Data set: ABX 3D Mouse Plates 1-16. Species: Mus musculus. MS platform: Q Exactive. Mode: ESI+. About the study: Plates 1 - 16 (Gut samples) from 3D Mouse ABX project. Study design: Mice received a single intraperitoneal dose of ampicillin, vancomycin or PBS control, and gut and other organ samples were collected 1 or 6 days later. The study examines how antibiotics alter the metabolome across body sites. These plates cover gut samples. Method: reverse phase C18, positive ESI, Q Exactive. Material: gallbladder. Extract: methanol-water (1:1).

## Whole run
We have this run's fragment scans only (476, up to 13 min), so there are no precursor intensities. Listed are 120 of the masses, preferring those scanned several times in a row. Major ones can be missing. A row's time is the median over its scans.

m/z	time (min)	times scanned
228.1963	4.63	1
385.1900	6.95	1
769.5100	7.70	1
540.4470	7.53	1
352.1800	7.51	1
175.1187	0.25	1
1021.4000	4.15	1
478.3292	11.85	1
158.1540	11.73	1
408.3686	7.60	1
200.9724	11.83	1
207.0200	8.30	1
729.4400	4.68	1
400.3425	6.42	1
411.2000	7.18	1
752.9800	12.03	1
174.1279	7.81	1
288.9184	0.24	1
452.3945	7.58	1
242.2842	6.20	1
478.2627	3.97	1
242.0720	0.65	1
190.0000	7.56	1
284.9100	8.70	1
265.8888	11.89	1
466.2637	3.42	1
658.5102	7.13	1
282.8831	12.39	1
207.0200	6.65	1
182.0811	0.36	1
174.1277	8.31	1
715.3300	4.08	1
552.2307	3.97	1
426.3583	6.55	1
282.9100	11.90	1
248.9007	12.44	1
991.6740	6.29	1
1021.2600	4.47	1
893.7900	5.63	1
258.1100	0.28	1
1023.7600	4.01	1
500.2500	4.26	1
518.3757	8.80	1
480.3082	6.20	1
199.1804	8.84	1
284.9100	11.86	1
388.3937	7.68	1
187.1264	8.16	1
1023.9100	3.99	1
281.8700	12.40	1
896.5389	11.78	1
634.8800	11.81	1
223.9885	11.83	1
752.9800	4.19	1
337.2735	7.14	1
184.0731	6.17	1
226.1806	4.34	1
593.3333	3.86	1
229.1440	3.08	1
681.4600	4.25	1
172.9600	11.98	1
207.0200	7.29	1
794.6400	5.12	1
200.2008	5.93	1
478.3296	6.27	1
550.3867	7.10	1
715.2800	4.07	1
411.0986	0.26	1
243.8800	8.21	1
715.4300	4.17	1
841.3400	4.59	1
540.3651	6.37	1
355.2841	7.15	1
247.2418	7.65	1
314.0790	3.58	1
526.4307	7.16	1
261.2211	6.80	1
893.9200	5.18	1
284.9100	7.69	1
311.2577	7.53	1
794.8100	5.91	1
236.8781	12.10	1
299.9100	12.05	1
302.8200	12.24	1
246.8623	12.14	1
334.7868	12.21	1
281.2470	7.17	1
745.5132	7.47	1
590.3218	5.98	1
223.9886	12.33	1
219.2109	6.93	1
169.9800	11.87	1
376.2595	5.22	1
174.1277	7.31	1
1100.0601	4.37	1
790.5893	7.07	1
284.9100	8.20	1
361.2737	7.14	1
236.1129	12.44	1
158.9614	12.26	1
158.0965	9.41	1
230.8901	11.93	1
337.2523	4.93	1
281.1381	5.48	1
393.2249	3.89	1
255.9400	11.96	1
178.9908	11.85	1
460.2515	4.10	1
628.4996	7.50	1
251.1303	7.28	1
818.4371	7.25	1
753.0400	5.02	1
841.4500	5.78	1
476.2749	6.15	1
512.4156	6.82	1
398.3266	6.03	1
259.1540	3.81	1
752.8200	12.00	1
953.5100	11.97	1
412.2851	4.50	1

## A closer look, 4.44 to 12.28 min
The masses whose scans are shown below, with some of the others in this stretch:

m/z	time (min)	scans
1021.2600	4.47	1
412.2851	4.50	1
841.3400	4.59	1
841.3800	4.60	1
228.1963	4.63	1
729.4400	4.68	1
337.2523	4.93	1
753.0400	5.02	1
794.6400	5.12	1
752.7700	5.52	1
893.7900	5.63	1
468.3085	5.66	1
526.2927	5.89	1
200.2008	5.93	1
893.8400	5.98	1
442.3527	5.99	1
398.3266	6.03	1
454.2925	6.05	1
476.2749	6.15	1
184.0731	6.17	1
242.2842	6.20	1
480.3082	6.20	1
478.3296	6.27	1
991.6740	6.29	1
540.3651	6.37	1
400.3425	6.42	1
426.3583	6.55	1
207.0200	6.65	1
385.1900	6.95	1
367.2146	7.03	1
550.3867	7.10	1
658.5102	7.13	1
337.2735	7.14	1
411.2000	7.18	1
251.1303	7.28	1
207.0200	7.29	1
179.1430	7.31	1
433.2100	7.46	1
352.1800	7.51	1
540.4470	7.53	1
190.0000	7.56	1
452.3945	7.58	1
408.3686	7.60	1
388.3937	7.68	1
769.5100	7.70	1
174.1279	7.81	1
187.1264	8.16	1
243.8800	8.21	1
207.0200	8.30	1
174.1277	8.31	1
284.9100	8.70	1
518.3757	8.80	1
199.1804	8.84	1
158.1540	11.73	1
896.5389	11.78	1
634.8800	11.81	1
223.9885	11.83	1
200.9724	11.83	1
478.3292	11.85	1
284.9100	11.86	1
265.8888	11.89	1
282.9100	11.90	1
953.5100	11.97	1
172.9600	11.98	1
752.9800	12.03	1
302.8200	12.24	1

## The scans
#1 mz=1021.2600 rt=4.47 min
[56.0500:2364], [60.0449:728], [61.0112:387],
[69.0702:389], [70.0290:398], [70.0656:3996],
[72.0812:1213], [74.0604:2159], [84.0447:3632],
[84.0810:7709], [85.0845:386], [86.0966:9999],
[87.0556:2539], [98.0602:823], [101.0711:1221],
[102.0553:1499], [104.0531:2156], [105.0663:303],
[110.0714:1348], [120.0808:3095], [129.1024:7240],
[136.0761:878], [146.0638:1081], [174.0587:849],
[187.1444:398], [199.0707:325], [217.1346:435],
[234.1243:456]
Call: By mass alone: 129.1024 C6H13N2O+, 86.0966 C5H12N+, 84.0810 C5H10N+, 84.0447 C4H6NO+, 70.0656 C4H8N+. Often a marker: 86.0966 (leucine or isoleucine immonium), 84.0810 (lysine or pipecolate immonium), 84.0447 (glutamate or glutamine fragment); isomers are possible. Formula: undetermined. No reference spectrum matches.

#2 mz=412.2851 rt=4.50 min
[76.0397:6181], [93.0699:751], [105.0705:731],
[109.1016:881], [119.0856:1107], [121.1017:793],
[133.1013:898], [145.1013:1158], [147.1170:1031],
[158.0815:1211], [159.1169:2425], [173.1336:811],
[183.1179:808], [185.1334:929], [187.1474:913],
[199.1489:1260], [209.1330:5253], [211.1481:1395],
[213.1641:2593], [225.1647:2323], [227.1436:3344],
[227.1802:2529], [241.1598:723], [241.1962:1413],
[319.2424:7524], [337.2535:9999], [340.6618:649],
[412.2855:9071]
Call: Ion formula C26H38NO3+; adduct and structure open. (p = 0.99) Class: Steroids and steroid derivatives.

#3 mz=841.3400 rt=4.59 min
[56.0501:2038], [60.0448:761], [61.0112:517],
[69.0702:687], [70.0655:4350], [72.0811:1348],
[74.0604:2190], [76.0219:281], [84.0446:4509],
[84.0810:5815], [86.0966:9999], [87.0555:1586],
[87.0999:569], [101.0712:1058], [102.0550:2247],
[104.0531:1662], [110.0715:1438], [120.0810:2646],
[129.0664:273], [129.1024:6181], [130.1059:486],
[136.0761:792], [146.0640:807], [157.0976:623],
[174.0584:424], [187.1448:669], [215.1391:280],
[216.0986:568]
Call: By mass alone: 129.1024 C6H13N2O+, 86.0966 C5H12N+, 84.0810 C5H10N+, 84.0446 C4H6NO+, 70.0655 C4H8N+. Often a marker: 86.0966 (leucine or isoleucine immonium), 84.0810 (lysine or pipecolate immonium), 84.0446 (glutamate or glutamine fragment); isomers are possible. Formula: undetermined. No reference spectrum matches.

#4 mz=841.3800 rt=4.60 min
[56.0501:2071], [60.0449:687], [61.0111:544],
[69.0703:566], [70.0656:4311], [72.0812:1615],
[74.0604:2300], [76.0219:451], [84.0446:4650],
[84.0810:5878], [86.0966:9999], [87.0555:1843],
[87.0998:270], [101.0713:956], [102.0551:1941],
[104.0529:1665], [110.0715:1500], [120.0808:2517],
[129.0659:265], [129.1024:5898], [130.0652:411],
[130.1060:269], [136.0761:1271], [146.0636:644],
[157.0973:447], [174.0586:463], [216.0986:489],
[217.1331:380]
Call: By mass alone: 129.1024 C6H13N2O+, 86.0966 C5H12N+, 84.0810 C5H10N+, 84.0446 C4H6NO+, 70.0656 C4H8N+. Often a marker: 86.0966 (leucine or isoleucine immonium), 84.0810 (lysine or pipecolate immonium), 84.0446 (glutamate or glutamine fragment); isomers are possible. Formula: undetermined. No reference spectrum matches.

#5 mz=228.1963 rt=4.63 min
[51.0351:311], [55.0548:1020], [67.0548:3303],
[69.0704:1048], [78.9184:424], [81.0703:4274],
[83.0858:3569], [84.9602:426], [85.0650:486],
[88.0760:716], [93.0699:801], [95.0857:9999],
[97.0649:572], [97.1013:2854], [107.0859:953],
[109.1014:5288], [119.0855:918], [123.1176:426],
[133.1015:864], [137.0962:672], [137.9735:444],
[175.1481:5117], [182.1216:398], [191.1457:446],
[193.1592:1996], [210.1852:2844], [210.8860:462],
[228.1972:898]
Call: Ion formula C13H26NO2+; adduct and structure open. (p = 1.00)

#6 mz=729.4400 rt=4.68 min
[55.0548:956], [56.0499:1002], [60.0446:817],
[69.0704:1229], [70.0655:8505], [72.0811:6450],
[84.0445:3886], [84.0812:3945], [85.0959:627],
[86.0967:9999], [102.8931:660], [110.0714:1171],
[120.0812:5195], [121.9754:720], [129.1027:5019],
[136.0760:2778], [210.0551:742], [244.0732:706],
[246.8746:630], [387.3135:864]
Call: By mass alone: 129.1027 C6H13N2O+, 120.0812 C8H10N+, 86.0967 C5H12N+, 72.0811 C4H10N+, 70.0655 C4H8N+. Often a marker: 120.0812 (phenylalanine immonium), 86.0967 (leucine or isoleucine immonium), 70.0655 (proline immonium); isomers are possible. Formula: undetermined. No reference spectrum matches.

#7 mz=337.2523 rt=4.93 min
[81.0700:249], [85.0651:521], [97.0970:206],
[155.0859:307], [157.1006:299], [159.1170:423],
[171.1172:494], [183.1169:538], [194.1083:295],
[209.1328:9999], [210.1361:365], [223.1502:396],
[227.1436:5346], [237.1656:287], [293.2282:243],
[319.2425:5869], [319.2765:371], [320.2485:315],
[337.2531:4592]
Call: Ion formula probably C24H33O+. (p = 0.84)

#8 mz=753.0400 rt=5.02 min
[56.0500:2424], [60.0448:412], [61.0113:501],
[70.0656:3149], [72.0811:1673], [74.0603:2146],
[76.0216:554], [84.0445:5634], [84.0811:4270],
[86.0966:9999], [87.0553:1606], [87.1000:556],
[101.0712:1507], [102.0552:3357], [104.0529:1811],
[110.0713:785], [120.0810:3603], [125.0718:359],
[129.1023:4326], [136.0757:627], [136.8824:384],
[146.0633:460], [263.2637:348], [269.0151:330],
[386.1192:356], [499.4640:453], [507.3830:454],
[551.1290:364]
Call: By mass alone: 129.1023 C6H13N2O+, 120.0810 C8H10N+, 86.0966 C5H12N+, 84.0811 C5H10N+, 84.0445 C4H6NO+. Often a marker: 120.0810 (phenylalanine immonium), 86.0966 (leucine or isoleucine immonium), 84.0811 (lysine or pipecolate immonium); isomers are possible. Formula: undetermined. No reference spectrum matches.

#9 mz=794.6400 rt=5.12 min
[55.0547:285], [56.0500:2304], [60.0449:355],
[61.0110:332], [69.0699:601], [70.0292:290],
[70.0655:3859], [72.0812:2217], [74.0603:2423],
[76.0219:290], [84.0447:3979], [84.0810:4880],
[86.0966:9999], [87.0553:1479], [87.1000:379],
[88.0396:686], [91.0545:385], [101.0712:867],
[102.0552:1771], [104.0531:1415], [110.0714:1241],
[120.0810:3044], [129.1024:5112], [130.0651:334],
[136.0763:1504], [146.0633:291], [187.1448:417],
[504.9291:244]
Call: By mass alone: 129.1024 C6H13N2O+, 86.0966 C5H12N+, 84.0810 C5H10N+, 84.0447 C4H6NO+, 70.0655 C4H8N+. Often a marker: 86.0966 (leucine or isoleucine immonium), 84.0810 (lysine or pipecolate immonium), 84.0447 (glutamate or glutamine fragment); isomers are possible. Formula: undetermined. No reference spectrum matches.

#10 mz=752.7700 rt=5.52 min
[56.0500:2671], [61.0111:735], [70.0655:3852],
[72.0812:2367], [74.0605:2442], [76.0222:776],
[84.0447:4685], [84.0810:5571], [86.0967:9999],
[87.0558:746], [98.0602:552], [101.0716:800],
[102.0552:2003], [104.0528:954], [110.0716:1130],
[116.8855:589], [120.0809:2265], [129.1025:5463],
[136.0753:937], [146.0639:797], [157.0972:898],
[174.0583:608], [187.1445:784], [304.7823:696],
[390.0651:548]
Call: By mass alone: 129.1025 C6H13N2O+, 86.0967 C5H12N+, 84.0810 C5H10N+, 84.0447 C4H6NO+, 70.0655 C4H8N+. Often a marker: 86.0967 (leucine or isoleucine immonium), 84.0810 (lysine or pipecolate immonium), 84.0447 (glutamate or glutamine fragment); isomers are possible. Formula: undetermined. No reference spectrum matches.

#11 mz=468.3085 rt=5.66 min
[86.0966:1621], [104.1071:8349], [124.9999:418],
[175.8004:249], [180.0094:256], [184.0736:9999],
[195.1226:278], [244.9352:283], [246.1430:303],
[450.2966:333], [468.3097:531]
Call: Lipid: LPC 14:0 (C22H46NO7P, [M+H]+).

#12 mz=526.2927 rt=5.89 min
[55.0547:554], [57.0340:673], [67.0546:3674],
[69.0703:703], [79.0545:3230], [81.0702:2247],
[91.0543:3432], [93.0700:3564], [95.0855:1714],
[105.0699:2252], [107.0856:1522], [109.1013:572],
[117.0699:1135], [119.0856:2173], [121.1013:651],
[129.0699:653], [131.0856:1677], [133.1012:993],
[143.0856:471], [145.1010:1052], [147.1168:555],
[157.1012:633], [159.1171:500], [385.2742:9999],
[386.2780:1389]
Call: LPE 22:6, C27H44NO7P, [M+H]+; lysophosphatidylethanolamine by its class-specific fragments. The chain is known only by its carbons and double bonds.

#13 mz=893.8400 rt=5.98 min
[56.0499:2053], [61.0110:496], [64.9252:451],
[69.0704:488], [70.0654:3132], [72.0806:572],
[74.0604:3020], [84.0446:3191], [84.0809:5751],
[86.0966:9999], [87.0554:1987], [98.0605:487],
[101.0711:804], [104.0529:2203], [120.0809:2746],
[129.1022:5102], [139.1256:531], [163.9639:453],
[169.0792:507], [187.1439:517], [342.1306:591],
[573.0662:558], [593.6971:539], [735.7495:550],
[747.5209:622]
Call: By mass alone: 129.1022 C6H13N2O+, 86.0966 C5H12N+, 84.0809 C5H10N+, 84.0446 C4H6NO+, 70.0654 C4H8N+. Often a marker: 86.0966 (leucine or isoleucine immonium), 84.0809 (lysine or pipecolate immonium), 84.0446 (glutamate or glutamine fragment); isomers are possible. Formula: undetermined. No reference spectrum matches.

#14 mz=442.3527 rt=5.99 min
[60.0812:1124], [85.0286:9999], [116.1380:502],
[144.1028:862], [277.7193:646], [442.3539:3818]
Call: acylcarnitine; CAR 18:1;O; C25H47NO5; [M+H]+. Only the carbons, unsaturation and extra oxygens of the chain are known.

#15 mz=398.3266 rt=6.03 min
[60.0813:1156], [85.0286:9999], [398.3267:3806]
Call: Fragments are those of a acylcarnitine. Mass fits CAR 16:1, C23H43NO4, as [M+H]+. Double-bond position and branching are not determined.

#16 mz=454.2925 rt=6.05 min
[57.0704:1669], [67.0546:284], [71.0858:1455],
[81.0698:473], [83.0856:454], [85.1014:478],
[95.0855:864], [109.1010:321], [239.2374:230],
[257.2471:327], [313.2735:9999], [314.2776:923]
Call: Lipid: LPE 16:0 (C21H44NO7P, [M+H]+). Branching and the place of the chain on the backbone are not determined.

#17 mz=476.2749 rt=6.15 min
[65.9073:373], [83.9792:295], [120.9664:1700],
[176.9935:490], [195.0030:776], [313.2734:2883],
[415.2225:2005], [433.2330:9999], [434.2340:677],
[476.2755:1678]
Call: Lipid LPE 16:0 (C21H44NO7P, [M+Na]+), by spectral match. Branching and the place of the chain on the backbone are not determined. Belongs to lysophosphatidylethanolamine.

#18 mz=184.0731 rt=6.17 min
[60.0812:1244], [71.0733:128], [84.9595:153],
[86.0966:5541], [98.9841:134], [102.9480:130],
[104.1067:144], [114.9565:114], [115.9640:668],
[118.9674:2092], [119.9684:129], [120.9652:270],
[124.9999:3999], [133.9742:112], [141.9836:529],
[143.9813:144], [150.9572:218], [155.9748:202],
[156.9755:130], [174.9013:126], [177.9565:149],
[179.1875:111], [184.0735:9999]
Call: Ion formula C5H15NO4P+; adduct and structure open. Possibly formed in the source. (p = 1.00)

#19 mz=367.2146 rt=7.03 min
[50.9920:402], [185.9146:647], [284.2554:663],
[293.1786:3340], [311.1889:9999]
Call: Formula candidates: C17H35O6S+, score 0.58. Top candidate: [M+H]+ of C17H34O6S. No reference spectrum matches.

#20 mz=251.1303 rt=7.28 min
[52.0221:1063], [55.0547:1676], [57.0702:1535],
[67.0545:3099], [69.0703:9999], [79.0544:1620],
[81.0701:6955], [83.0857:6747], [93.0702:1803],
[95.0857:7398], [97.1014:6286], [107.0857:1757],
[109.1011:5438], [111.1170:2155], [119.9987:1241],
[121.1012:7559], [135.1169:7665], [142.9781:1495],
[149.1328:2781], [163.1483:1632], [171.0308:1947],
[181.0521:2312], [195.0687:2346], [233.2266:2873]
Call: Mass differences fit C4H8 to 195.0687. By mass alone: 135.1169 C10H15+, 121.1012 C9H13+, 95.0857 C7H11+, 81.0701 C6H9+, 69.0703 C5H9+. Formula candidates: C14H20ClN2+, score 0.30. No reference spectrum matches.

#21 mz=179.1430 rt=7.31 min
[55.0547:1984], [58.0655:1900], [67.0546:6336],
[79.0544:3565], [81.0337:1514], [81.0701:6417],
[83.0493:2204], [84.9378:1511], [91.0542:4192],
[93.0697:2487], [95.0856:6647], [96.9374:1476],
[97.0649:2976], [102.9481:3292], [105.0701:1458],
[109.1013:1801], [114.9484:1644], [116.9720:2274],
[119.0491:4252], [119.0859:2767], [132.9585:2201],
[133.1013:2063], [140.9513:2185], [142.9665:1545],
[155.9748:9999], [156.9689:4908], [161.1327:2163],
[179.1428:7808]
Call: Mass differences fit H2O to 161.1327, C2H6O to 133.1013. Ion formula C12H19O+; adduct and structure open. Possibly formed in the source. (p = 0.99)

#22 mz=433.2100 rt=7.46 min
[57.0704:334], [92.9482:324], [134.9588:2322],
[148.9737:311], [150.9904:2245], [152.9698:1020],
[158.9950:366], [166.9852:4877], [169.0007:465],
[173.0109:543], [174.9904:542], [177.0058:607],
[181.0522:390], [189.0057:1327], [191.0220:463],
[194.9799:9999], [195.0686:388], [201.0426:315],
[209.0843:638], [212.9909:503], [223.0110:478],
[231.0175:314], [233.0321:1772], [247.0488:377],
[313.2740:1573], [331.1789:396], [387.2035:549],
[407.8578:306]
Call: Formula candidates: C20H34ClN2O6+, score 0.09. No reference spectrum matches.

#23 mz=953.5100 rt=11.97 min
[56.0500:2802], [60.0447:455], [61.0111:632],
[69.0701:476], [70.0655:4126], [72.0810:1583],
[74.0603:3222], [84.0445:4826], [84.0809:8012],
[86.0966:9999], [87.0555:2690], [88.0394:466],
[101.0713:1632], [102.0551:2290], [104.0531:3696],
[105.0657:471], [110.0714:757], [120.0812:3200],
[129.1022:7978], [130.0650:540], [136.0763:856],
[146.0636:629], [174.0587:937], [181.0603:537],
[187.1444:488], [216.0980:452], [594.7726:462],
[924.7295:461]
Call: By mass alone: 129.1022 C6H13N2O+, 86.0966 C5H12N+, 84.0809 C5H10N+, 84.0445 C4H6NO+, 70.0655 C4H8N+. Often a marker: 86.0966 (leucine or isoleucine immonium), 84.0809 (lysine or pipecolate immonium), 84.0445 (glutamate or glutamine fragment); isomers are possible. Formula: undetermined. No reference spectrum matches.

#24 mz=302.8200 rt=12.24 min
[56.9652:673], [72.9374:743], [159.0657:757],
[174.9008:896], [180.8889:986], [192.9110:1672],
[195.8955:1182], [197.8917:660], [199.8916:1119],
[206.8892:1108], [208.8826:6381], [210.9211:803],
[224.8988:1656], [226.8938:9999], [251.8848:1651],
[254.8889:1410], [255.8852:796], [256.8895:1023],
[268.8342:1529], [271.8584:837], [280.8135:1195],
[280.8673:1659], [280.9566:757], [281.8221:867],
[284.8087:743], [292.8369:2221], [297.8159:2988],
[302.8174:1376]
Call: Reads as inorganic or metal-containing ion. (p = 0.80)

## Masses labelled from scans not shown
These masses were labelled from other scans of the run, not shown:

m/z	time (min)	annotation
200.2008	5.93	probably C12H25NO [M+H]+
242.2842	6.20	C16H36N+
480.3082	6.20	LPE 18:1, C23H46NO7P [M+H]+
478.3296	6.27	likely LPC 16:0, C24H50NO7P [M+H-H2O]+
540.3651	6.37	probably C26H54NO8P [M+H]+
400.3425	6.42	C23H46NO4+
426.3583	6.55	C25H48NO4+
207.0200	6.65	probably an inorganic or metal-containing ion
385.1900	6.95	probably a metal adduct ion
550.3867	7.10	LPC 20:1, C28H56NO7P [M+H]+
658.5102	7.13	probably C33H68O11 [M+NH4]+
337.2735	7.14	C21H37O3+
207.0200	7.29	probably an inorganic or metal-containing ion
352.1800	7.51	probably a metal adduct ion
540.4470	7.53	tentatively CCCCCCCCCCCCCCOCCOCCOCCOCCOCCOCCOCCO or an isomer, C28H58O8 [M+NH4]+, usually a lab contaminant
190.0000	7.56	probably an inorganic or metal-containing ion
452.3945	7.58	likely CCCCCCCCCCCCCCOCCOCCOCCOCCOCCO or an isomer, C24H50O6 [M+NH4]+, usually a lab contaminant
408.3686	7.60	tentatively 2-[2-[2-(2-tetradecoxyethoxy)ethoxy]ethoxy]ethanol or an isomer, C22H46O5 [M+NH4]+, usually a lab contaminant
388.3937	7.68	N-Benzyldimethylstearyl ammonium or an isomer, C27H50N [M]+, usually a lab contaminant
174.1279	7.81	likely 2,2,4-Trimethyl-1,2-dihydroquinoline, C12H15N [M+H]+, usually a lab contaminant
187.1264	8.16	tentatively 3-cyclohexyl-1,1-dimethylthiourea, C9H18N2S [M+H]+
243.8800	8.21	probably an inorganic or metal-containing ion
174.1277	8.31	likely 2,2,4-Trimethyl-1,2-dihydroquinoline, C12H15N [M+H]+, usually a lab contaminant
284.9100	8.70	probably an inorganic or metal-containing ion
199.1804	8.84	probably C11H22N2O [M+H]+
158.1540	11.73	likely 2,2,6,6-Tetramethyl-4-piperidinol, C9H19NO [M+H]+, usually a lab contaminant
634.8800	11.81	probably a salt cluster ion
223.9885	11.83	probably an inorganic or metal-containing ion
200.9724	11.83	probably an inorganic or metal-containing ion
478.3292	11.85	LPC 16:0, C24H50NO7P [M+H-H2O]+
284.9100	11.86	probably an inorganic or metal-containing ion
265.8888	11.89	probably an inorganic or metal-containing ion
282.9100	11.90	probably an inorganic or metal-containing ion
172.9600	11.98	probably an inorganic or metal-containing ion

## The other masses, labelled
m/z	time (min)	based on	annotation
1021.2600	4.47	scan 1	unknown
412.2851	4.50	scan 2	C26H38NO3+
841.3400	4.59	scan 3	unknown
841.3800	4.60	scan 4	unknown
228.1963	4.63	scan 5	C13H26NO2+
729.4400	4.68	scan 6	unknown
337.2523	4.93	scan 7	tentatively C24H33O+
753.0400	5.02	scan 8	unknown
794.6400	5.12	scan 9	unknown
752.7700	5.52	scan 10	unknown
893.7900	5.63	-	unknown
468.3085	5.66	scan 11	LPC 14:0, C22H46NO7P [M+H]+
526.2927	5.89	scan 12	LPE 22:6, C27H44NO7P [M+H]+
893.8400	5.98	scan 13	unknown
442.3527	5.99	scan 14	CAR 18:1;O, C25H47NO5 [M+H]+
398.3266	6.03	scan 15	CAR 16:1, C23H43NO4 [M+H]+
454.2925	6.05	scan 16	LPE 16:0, C21H44NO7P [M+H]+
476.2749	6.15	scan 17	putatively LPE 16:0, C21H44NO7P [M+Na]+
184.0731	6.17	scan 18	C5H15NO4P+
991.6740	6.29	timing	probably [2M+H]+ of the molecule that gives 478.3296 (likely LPC 16:0)
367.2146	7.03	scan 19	unknown
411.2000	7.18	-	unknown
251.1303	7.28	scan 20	unknown
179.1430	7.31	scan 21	C12H19O+
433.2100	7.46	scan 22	unknown
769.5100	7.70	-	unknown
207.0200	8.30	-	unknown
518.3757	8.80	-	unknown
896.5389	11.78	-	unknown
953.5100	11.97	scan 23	unknown
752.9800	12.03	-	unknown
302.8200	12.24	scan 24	probably an inorganic or metal-containing ion

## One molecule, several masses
- At 6.27 min, 2 masses probably come from one molecule, likely LPC 16:0 (C24H50NO7P): 478.3296 [M+H-H2O]+ and 991.6740 [2M+H]+.